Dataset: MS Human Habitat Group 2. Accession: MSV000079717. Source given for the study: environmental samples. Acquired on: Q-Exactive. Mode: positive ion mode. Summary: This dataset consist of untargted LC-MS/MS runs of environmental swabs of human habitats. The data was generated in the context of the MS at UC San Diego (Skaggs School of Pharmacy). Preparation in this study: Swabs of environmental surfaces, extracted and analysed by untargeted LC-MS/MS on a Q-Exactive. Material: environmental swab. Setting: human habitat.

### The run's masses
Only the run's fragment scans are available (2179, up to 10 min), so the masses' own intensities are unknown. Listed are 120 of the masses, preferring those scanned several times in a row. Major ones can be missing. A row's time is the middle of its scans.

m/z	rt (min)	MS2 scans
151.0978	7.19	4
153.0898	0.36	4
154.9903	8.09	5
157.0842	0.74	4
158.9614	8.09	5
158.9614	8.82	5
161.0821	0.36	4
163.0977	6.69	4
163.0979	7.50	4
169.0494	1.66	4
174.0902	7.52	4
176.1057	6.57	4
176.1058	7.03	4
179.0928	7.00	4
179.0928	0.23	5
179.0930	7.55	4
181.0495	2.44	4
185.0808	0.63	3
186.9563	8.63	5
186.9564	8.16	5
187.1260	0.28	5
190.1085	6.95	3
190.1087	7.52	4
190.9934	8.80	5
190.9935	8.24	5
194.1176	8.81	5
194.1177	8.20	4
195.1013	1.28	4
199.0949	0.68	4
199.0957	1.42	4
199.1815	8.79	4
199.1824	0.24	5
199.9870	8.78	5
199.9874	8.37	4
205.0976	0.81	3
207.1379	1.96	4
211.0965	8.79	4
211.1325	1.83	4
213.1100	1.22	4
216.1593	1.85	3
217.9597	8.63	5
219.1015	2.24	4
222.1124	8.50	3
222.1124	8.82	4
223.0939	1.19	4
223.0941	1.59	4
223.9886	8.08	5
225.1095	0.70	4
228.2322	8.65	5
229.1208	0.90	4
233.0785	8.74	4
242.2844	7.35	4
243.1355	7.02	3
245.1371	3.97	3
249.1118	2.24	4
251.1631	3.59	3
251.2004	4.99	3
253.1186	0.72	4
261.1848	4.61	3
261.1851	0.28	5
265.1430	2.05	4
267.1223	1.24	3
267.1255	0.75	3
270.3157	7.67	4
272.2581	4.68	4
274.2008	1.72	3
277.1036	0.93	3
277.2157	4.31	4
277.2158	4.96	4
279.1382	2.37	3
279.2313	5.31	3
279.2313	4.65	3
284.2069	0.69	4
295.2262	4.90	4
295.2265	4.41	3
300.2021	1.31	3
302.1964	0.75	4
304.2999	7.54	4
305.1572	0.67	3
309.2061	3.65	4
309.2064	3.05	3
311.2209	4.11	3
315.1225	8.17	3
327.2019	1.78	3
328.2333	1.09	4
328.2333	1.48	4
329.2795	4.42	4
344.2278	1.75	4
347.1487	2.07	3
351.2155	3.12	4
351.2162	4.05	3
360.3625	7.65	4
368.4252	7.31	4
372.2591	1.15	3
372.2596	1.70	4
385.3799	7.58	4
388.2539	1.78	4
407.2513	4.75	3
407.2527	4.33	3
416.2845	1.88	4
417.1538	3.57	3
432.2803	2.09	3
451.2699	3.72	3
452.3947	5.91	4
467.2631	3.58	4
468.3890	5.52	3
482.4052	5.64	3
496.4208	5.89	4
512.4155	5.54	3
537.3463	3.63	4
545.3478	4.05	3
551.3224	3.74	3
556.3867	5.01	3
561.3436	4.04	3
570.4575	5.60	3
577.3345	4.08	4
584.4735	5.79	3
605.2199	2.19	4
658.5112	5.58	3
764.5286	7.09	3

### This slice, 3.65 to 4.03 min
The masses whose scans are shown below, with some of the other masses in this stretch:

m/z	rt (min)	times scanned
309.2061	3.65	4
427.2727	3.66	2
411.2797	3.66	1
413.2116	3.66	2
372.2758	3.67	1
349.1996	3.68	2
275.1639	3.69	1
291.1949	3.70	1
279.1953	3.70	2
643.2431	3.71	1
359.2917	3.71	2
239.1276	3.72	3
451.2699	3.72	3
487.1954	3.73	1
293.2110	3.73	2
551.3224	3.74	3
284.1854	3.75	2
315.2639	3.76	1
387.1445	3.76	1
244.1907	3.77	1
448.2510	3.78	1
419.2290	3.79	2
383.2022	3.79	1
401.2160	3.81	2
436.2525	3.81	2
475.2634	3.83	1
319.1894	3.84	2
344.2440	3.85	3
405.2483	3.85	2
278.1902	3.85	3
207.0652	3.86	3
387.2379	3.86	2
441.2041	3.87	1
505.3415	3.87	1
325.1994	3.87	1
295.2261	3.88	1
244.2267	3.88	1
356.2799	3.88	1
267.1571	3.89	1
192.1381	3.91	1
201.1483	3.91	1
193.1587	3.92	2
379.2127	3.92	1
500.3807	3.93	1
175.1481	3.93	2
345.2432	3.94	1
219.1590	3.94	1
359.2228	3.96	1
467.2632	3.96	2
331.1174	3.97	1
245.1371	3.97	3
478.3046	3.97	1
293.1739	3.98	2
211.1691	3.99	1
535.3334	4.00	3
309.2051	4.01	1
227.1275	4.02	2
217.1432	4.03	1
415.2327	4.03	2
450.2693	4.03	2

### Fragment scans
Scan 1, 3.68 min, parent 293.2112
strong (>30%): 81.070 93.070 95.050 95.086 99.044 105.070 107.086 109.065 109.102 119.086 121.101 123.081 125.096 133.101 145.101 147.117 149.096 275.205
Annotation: Composition C18H29O3+; not identified further. Likely class: Fatty Acyls.
Peak assignments: 81.070 C6H9+; 93.070 C7H9+; 95.050 C6H7O+; 95.086 C7H11+; 99.044 C5H7O2+; 105.070 C8H9+; 107.086 C8H11+; 109.065 C7H9O+; 109.102 C8H13+; 119.086 C9H11+; 133.101 C10H13+; 145.101 C11H13+; 147.117 C11H15+; 149.096 C10H13O+

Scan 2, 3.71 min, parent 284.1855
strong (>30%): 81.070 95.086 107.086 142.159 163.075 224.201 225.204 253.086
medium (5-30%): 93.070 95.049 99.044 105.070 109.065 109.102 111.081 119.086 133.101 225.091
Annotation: Composition C15H26NO4+; not identified further.
Peak assignments: 81.070 C6H9+; 93.070 C7H9+; 95.049 C6H7O+; 95.086 C7H11+; 99.044 C5H7O2+; 105.070 C8H9+; 107.086 C8H11+; 109.065 C7H9O+; 109.102 C8H13+; 111.081 C7H11O+; 119.086 C9H11+; 133.101 C10H13+

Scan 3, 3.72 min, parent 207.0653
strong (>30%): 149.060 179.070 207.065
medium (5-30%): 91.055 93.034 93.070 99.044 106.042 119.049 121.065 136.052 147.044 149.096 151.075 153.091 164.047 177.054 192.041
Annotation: Composition C11H11O4+; not identified further.
Peak assignments: 91.055 C7H7+; 93.034 C6H5O+; 93.070 C7H9+; 99.044 C5H7O2+; 106.042 C7H6O+•; 119.049 C8H7O+ (C3H4O3 lost); 121.065 C8H9O+ (C3H2O3 lost); 136.052 C8H8O2+•; 147.044 C9H7O2+ (C2H4O2 lost); 149.060 C9H9O2+ (C2H2O2 lost); 151.075 C9H11O2+ (C2O2 lost); 164.047 C9H8O3+•; 177.054 C10H9O3+ (CH2O lost); 179.070 C10H11O3+ (CO lost); 192.041 C10H8O4+•; 207.065 precursor

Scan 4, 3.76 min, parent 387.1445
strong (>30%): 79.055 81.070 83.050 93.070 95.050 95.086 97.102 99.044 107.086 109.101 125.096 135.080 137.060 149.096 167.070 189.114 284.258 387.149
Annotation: Tentative composition C21H23O7+. A better scan would help confirm this.
Peak assignments: 79.055 C6H7+; 81.070 C6H9+; 83.050 C5H7O+; 93.070 C7H9+; 95.050 C6H7O+; 95.086 C7H11+; 97.102 C7H13+; 99.044 C5H7O2+; 107.086 C8H11+; 109.101 C8H13+; 137.060 C8H9O2+; 149.096 C10H13O+; 167.070 C9H11O3+; 387.149 precursor

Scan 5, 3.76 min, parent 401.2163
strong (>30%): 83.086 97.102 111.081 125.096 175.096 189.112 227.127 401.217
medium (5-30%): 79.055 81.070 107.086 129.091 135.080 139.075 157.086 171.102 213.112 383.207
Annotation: Tentative composition C20H33O8+.
Peak assignments: 79.055 C6H7+; 81.070 C6H9+; 83.086 C6H11+; 97.102 C7H13+; 107.086 C8H11+; 111.081 C7H11O+; 129.091 C7H13O2+; 139.075 C8H11O2+; 157.086 C8H13O3+; 171.102 C9H15O3+; 175.096 C8H15O4+; 189.112 C9H17O4+; 213.112 C11H17O4+; 227.127 C12H19O4+; 383.207 C20H31O7+ (H2O lost); 401.217 precursor

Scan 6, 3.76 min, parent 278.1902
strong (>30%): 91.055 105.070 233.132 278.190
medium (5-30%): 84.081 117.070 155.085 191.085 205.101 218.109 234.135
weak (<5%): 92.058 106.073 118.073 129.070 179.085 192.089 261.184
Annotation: Composition C20H24N+; not identified further. Likely class: Dibenzocycloheptenes.
Peak assignments: 84.081 C5H10N+; 91.055 C7H7+; 105.070 C8H9+; 117.070 C9H9+; 129.070 C10H9+; 155.085 C12H11+; 179.085 C14H11+ (C6H13N lost); 191.085 C15H11+ (C5H13N lost); 205.101 C16H13+ (C4H11N lost); 218.109 C17H14+•; 233.132 C18H17+ (C2H7N lost); 278.190 precursor

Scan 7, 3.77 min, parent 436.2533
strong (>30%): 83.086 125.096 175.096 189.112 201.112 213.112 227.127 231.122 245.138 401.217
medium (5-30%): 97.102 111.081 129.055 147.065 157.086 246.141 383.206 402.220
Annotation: Tentative composition C20H38NO9+.
Peak assignments: 83.086 C6H11+; 97.102 C7H13+; 111.081 C7H11O+; 129.055 C6H9O3+; 147.065 C6H11O4+; 157.086 C8H13O3+; 175.096 C8H15O4+; 189.112 C9H17O4+; 201.112 C10H17O4+; 213.112 C11H17O4+; 227.127 C12H19O4+; 231.122 C11H19O5+; 245.138 C12H21O5+; 383.206 C20H31O7+ (2 H2O + NH3 lost); 401.217 C20H33O8+ (H2O + NH3 lost)

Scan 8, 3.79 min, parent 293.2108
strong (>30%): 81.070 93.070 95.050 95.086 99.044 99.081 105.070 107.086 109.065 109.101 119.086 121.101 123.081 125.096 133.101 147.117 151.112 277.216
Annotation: Composition C18H29O3+; not identified further.
Peak assignments: 81.070 C6H9+; 93.070 C7H9+; 95.050 C6H7O+; 95.086 C7H11+; 99.044 C5H7O2+; 99.081 C6H11O+; 105.070 C8H9+; 107.086 C8H11+; 109.065 C7H9O+; 109.101 C8H13+; 119.086 C9H11+; 133.101 C10H13+; 147.117 C11H15+; 151.112 C10H15O+

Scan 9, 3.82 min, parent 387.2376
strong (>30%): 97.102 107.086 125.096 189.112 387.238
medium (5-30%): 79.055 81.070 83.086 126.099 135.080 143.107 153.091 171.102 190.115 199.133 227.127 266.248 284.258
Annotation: Composition C20H35O7+; not identified further.
Peak assignments: 79.055 C6H7+; 81.070 C6H9+; 83.086 C6H11+; 97.102 C7H13+; 107.086 C8H11+; 143.107 C8H15O2+; 153.091 C9H13O2+; 171.102 C9H15O3+; 189.112 C9H17O4+; 199.133 C11H19O3+; 227.127 C12H19O4+; 387.238 precursor

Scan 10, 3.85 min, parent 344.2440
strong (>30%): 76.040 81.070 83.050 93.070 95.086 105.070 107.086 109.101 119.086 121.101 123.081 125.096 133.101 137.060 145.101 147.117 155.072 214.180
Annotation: Tentative composition C18H34NO5+. A better scan would help confirm this.
Peak assignments: 81.070 C6H9+; 83.050 C5H7O+; 93.070 C7H9+; 95.086 C7H11+; 105.070 C8H9+; 107.086 C8H11+; 109.101 C8H13+; 119.086 C9H11+; 133.101 C10H13+; 137.060 C8H9O2+; 145.101 C11H13+; 147.117 C11H15+; 214.180 C12H24NO2+

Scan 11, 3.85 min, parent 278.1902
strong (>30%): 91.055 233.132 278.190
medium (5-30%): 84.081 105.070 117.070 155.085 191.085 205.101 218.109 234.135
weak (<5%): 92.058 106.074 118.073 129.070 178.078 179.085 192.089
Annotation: C20H23N, seen as [M+H]+. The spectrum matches Amitriptyline, CN(C)CCC=C1c2ccccc2CCc2ccccc21 (MSI level 2). (Dibenzocycloheptenes).
Peak assignments: 84.081 C5H10N+; 91.055 C7H7+ benzyl/tropylium; 105.070 C8H9+; 117.070 C9H9+; 129.070 C10H9+; 155.085 C12H11+; 179.085 C14H11+ (C6H13N lost); 191.085 C15H11+ (C5H13N lost); 205.101 C16H13+ from *C=C1c2ccccc2CCc2ccccc21; 218.109 C17H14+•; 233.132 C18H17+ (C2H7N lost); 278.190 precursor

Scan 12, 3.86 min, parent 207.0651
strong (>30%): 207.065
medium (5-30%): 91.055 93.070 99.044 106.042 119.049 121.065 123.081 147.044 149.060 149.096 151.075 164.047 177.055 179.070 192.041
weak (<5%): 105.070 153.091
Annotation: Composition C11H11O4+; not identified further.
Peak assignments: 91.055 C7H7+; 93.070 C7H9+; 99.044 C5H7O2+; 105.070 C8H9+; 106.042 C7H6O+•; 119.049 C8H7O+ (C3H4O3 lost); 121.065 C8H9O+ (C3H2O3 lost); 147.044 C9H7O2+ (C2H4O2 lost); 149.060 C9H9O2+ (C2H2O2 lost); 151.075 C9H11O2+ (C2O2 lost); 164.047 C9H8O3+•; 177.055 C10H9O3+ (CH2O lost); 179.070 C10H11O3+ (CO lost); 192.041 C10H8O4+•; 207.065 precursor

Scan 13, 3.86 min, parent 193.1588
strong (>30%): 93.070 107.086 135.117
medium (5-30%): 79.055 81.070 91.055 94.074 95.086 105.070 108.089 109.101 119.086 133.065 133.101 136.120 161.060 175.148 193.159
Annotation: C13H21O+; most likely C13H20O as [M+H]+. No structure assigned.
Chance of each structure for C13H20O [M+H]+: Ionone, CC(=O)C=CC1C(C)=CCCC1(C)C: 0.10; 1-(3-methyl-6-prop-1-en-2-ylcyclohex-2-en-1-yl)propan-2-one, C=C(C)C1CCC(C)=CC1CC(C)=O: 0.05; pseudoionone, CC(=O)C=CC=C(C)CCC=C(C)C: 0.04; other: 0.81
Peak assignments: 79.055 C6H7+; 81.070 C6H9+; 91.055 C7H7+; 93.070 C7H9+; 95.086 C7H11+ (C6H10O lost); 105.070 C8H9+ (C5H12O lost); 107.086 C8H11+ (C5H10O lost); 109.101 C8H13+ (C5H8O lost); 119.086 C9H11+ (C4H10O lost); 133.101 C10H13+ (C3H8O lost); 135.117 C10H15+ (C3H6O lost); 175.148 C13H19+ (H2O lost); 193.159 precursor

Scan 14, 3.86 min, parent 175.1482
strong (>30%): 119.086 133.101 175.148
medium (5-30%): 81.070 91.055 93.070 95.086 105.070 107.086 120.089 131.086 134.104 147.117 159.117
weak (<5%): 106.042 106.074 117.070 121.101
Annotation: Comes out with scan 13, and together they fit one molecule, C13H20O, as [M+H]+ there and [M+H-H2O]+ here. That would make the ion C13H19+.
Chance of each structure for C13H20O [M+H-H2O]+: 2,5,5-trimethyl-1,3,6,7-tetrahydronaphthalen-2-ol, CC1(O)CC=C2C(=CCCC2(C)C)C1: 0.12; CC1=CC2=CC(O)CC(C)(C)C2CC1 (in silico): 0.03; other: 0.85
Peak assignments: 81.070 C6H9+ (C7H10 lost); 91.055 C7H7+ (C6H12 lost); 93.070 C7H9+ (C6H10 lost); 95.086 C7H11+ (C6H8 lost); 105.070 C8H9+ (C5H10 lost); 107.086 C8H11+ (C5H8 lost); 117.070 C9H9+ (C4H10 lost); 119.086 C9H11+ (C4H8 lost); 131.086 C10H11+ (C3H8 lost); 133.101 C10H13+ (C3H6 lost); 147.117 C11H15+ (C2H4 lost); 159.117 C12H15+ (CH4 lost); 175.148 precursor

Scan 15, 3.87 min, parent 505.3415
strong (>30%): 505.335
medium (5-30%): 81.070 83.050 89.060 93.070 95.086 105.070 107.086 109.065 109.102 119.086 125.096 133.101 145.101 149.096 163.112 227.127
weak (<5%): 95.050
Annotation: Small ions: 149.096 C10H13O+, 145.101 C11H13+, 133.101 C10H13+, 119.086 C9H11+, 109.102 C8H13+, 109.065 C7H9O+, 107.086 C8H11+, 105.070 C8H9+, 95.086 C7H11+, 95.050 C6H7O+, 93.070 C7H9+, 89.060 C4H9O2+, 83.050 C5H7O+, 81.070 C6H9+. Possible markers: 89.060 (polyethylene glycol unit).

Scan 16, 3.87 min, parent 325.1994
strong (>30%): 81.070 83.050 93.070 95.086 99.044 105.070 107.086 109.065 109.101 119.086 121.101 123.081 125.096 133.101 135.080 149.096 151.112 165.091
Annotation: Composition C18H29O5+; not identified further.
Peak assignments: 81.070 C6H9+; 83.050 C5H7O+; 93.070 C7H9+; 95.086 C7H11+; 99.044 C5H7O2+; 105.070 C8H9+; 107.086 C8H11+; 109.065 C7H9O+; 109.101 C8H13+; 119.086 C9H11+; 133.101 C10H13+; 149.096 C10H13O+; 151.112 C10H15O+; 165.091 C10H13O2+

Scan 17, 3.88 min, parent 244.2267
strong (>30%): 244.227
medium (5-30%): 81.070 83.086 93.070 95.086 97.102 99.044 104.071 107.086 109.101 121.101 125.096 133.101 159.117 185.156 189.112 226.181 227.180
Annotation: Tentative composition C14H30NO2+.
Peak assignments: 81.070 C6H9+; 83.086 C6H11+; 93.070 C7H9+; 95.086 C7H11+; 97.102 C7H13+; 99.044 C5H7O2+; 104.071 C4H10NO2+; 107.086 C8H11+; 109.101 C8H13+; 133.101 C10H13+; 244.227 precursor

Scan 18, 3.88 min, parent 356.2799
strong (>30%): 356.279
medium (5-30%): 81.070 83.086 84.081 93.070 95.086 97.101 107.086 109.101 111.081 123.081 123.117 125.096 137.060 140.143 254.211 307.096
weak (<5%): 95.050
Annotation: Precursor ion composition C20H38NO4+; no structure assigned.
Peak assignments: 81.070 C6H9+; 83.086 C6H11+; 93.070 C7H9+; 95.050 C6H7O+; 95.086 C7H11+; 97.101 C7H13+; 107.086 C8H11+; 109.101 C8H13+; 111.081 C7H11O+; 123.117 C9H15+; 137.060 C8H9O2+; 254.211 C15H28NO2+; 356.279 precursor

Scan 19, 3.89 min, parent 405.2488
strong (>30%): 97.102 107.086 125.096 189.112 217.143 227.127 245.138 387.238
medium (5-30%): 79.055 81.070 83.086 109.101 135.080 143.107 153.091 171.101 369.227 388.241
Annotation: Tentative composition C20H37O8+.
Peak assignments: 79.055 C6H7+; 81.070 C6H9+; 83.086 C6H11+; 97.102 C7H13+; 107.086 C8H11+; 109.101 C8H13+; 143.107 C8H15O2+; 153.091 C9H13O2+; 171.101 C9H15O3+; 189.112 C9H17O4+; 217.143 C11H21O4+; 227.127 C12H19O4+; 245.138 C12H21O5+; 369.227 C20H33O6+ (2 H2O lost); 387.238 C20H35O7+ (H2O lost)

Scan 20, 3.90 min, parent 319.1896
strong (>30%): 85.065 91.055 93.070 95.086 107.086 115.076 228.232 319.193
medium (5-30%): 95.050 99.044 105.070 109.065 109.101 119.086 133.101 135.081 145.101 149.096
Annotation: Small ions: 145.101 C11H13+, 133.101 C10H13+, 119.086 C9H11+, 115.076 C6H11O2+, 109.101 C8H13+, 109.065 C7H9O+, 107.086 C8H11+, 105.070 C8H9+, 99.044 C5H7O2+, 95.086 C7H11+, 95.050 C6H7O+, 93.070 C7H9+, 91.055 C7H7+, 85.065 C5H9O+. Possible markers: 91.055 (benzyl or tropylium).

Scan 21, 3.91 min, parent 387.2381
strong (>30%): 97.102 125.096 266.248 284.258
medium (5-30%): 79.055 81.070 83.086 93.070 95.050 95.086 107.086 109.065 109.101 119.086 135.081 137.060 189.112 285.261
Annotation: Composition C20H35O7+; not identified further. A better scan would help confirm this.
Peak assignments: 79.055 C6H7+; 81.070 C6H9+; 83.086 C6H11+; 93.070 C7H9+; 95.050 C6H7O+; 95.086 C7H11+; 97.102 C7H13+; 107.086 C8H11+; 109.065 C7H9O+; 109.101 C8H13+; 119.086 C9H11+; 137.060 C8H9O2+; 189.112 C9H17O4+

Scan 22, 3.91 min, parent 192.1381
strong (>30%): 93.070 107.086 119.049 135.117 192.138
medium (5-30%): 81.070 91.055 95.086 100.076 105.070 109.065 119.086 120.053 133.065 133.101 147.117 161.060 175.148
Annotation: Composition C12H18NO+; not identified further.
Peak assignments: 81.070 C6H9+; 91.055 C7H7+; 93.070 C7H9+ (C5H9NO lost); 95.086 C7H11+ (C5H7NO lost); 100.076 C5H10NO+ (C7H8 lost); 105.070 C8H9+ (C4H9NO lost); 107.086 C8H11+ (C4H7NO lost); 109.065 C7H9O+ (C5H9N lost); 119.049 C8H7O+ (C4H11N lost); 119.086 C9H11+ (C3H7NO lost); 133.065 C9H9O+ (C3H9N lost); 133.101 C10H13+ (C2H5NO lost); 135.117 C10H15+ (C2H3NO lost); 147.117 C11H15+ (CH3NO lost); 192.138 precursor

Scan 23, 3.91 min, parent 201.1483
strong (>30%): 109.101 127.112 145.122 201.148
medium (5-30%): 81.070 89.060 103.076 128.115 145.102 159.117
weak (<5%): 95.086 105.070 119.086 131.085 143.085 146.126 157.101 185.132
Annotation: Composition C11H21O3+; not identified further.
Peak assignments: 81.070 C6H9+; 95.086 C7H11+; 103.076 C5H11O2+ (C6H10O lost); 105.070 C8H9+; 109.101 C8H13+ (C3H8O3 lost); 119.086 C9H11+; 127.112 C8H15O+ (C3H6O2 lost); 131.085 C10H11+; 145.122 C8H17O2+ (C3H4O lost); 201.148 precursor

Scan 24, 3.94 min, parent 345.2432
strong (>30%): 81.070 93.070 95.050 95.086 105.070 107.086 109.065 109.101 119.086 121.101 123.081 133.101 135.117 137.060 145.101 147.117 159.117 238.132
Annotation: Composition C22H33O3+; not identified further.
Peak assignments: 81.070 C6H9+; 93.070 C7H9+; 95.050 C6H7O+; 95.086 C7H11+; 105.070 C8H9+; 107.086 C8H11+; 109.065 C7H9O+; 109.101 C8H13+; 119.086 C9H11+; 133.101 C10H13+; 135.117 C10H15+; 137.060 C8H9O2+; 145.101 C11H13+; 147.117 C11H15+; 159.117 C12H15+

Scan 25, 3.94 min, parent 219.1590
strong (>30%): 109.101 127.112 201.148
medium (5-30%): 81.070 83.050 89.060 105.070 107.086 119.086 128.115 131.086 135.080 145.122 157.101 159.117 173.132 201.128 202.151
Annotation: C11H23O4+; most likely C11H22O4 as [M+H]+. No structure assigned.
Peak assignments: 81.070 C6H9+; 83.050 C5H7O+; 89.060 C4H9O2+; 105.070 C8H9+; 107.086 C8H11+; 109.101 C8H13+; 119.086 C9H11+; 127.112 C8H15O+ (C3H8O3 lost); 131.086 C10H11+; 145.122 C8H17O2+ (C3H6O2 lost); 201.148 C11H21O3+ (H2O lost)

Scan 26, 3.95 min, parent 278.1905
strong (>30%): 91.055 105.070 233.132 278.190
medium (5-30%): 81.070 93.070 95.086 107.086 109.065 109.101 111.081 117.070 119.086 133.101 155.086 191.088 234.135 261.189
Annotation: Composition C20H24N+; not identified further.
Peak assignments: 81.070 C6H9+; 91.055 C7H7+; 93.070 C7H9+; 95.086 C7H11+; 105.070 C8H9+; 107.086 C8H11+; 109.101 C8H13+; 117.070 C9H9+; 119.086 C9H11+; 133.101 C10H13+; 155.086 C12H11+; 233.132 C18H17+ (C2H7N lost); 278.190 precursor

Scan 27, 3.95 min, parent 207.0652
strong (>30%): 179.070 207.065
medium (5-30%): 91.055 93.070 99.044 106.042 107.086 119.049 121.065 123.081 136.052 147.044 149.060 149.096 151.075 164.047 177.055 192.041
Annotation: Composition C11H11O4+; not identified further.
Peak assignments: 91.055 C7H7+; 93.070 C7H9+; 99.044 C5H7O2+; 106.042 C7H6O+•; 107.086 C8H11+ (C3O4 lost); 119.049 C8H7O+ (C3H4O3 lost); 121.065 C8H9O+ (C3H2O3 lost); 136.052 C8H8O2+•; 147.044 C9H7O2+ (C2H4O2 lost); 149.060 C9H9O2+ (C2H2O2 lost); 151.075 C9H11O2+ (C2O2 lost); 164.047 C9H8O3+•; 177.055 C10H9O3+ (CH2O lost); 179.070 C10H11O3+ (CO lost); 192.041 C10H8O4+•; 207.065 precursor

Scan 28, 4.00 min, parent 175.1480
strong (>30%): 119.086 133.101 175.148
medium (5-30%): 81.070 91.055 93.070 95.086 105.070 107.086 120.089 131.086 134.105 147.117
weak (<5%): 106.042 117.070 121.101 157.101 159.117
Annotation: Appears at about the same time as scan 13, and together they fit one molecule, C13H20O, as [M+H]+ there and [M+H-H2O]+ here. That would make the ion C13H19+.
Peak assignments: 81.070 C6H9+ (C7H10 lost); 91.055 C7H7+ (C6H12 lost); 93.070 C7H9+ (C6H10 lost); 95.086 C7H11+ (C6H8 lost); 105.070 C8H9+ (C5H10 lost); 107.086 C8H11+ (C5H8 lost); 117.070 C9H9+ (C4H10 lost); 119.086 C9H11+ (C4H8 lost); 131.086 C10H11+ (C3H8 lost); 133.101 C10H13+ (C3H6 lost); 147.117 C11H15+ (C2H4 lost); 159.117 C12H15+ (CH4 lost); 175.148 precursor

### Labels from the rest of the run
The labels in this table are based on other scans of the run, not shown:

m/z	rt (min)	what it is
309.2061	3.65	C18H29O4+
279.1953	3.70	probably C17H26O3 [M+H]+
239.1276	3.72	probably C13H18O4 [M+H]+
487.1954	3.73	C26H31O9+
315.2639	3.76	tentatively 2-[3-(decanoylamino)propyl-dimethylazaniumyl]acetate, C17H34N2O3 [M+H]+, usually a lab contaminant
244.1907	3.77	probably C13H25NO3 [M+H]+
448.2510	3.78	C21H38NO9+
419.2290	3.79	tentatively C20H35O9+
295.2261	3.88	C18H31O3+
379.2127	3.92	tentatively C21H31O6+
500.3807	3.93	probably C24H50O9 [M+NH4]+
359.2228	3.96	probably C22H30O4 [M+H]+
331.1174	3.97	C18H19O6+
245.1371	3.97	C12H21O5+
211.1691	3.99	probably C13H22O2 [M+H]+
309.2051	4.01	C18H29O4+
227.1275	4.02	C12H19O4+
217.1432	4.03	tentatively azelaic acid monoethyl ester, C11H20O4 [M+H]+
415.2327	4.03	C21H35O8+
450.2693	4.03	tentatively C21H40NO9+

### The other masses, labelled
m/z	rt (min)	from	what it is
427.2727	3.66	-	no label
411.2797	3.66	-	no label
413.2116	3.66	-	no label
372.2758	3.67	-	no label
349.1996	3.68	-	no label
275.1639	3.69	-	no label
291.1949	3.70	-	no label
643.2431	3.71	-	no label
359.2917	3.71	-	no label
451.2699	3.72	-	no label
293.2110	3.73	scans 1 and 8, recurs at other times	C18H29O3+ (perhaps background, or a peak's tail)
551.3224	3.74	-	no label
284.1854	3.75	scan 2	C15H26NO4+
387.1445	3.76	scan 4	tentatively C21H23O7+
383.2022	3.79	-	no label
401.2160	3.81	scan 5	tentatively C20H33O8+
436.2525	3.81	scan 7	tentatively C20H38NO9+
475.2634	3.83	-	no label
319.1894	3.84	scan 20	no label
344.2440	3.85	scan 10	tentatively C18H34NO5+
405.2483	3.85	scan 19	tentatively C20H37O8+
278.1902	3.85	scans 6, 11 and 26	putatively Amitriptyline, C20H23N [M+H]+
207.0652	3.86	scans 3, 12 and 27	C11H11O4+
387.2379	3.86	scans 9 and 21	C20H35O7+
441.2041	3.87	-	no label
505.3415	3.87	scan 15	no label
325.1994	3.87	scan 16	C18H29O5+
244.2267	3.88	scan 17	tentatively C14H30NO2+
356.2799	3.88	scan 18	C20H38NO4+
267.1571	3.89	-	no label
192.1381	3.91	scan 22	C12H18NO+
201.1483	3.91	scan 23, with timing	probably [M+H-H2O]+ of the molecule that gives 219.1590 (C11H22O4)
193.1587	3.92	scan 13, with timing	probably [M+H-H2O]+ of the molecule that gives 211.1691 (C13H22O2)
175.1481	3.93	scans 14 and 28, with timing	probably [M+H-2H2O]+ of the molecule that gives 211.1691 (C13H22O2)
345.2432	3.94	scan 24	C22H33O3+
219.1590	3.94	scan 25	probably C11H22O4 [M+H]+
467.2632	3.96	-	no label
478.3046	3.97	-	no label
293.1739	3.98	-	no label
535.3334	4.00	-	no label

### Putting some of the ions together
- At 3.94 min, 2 masses probably come from one molecule, C11H22O4: 219.1590 [M+H]+ and 201.1483 [M+H-H2O]+.
- At 3.99 min, 3 masses probably come from one molecule, C13H22O2: 211.1691 [M+H]+, 193.1587 [M+H-H2O]+ and 175.1481 [M+H-2H2O]+.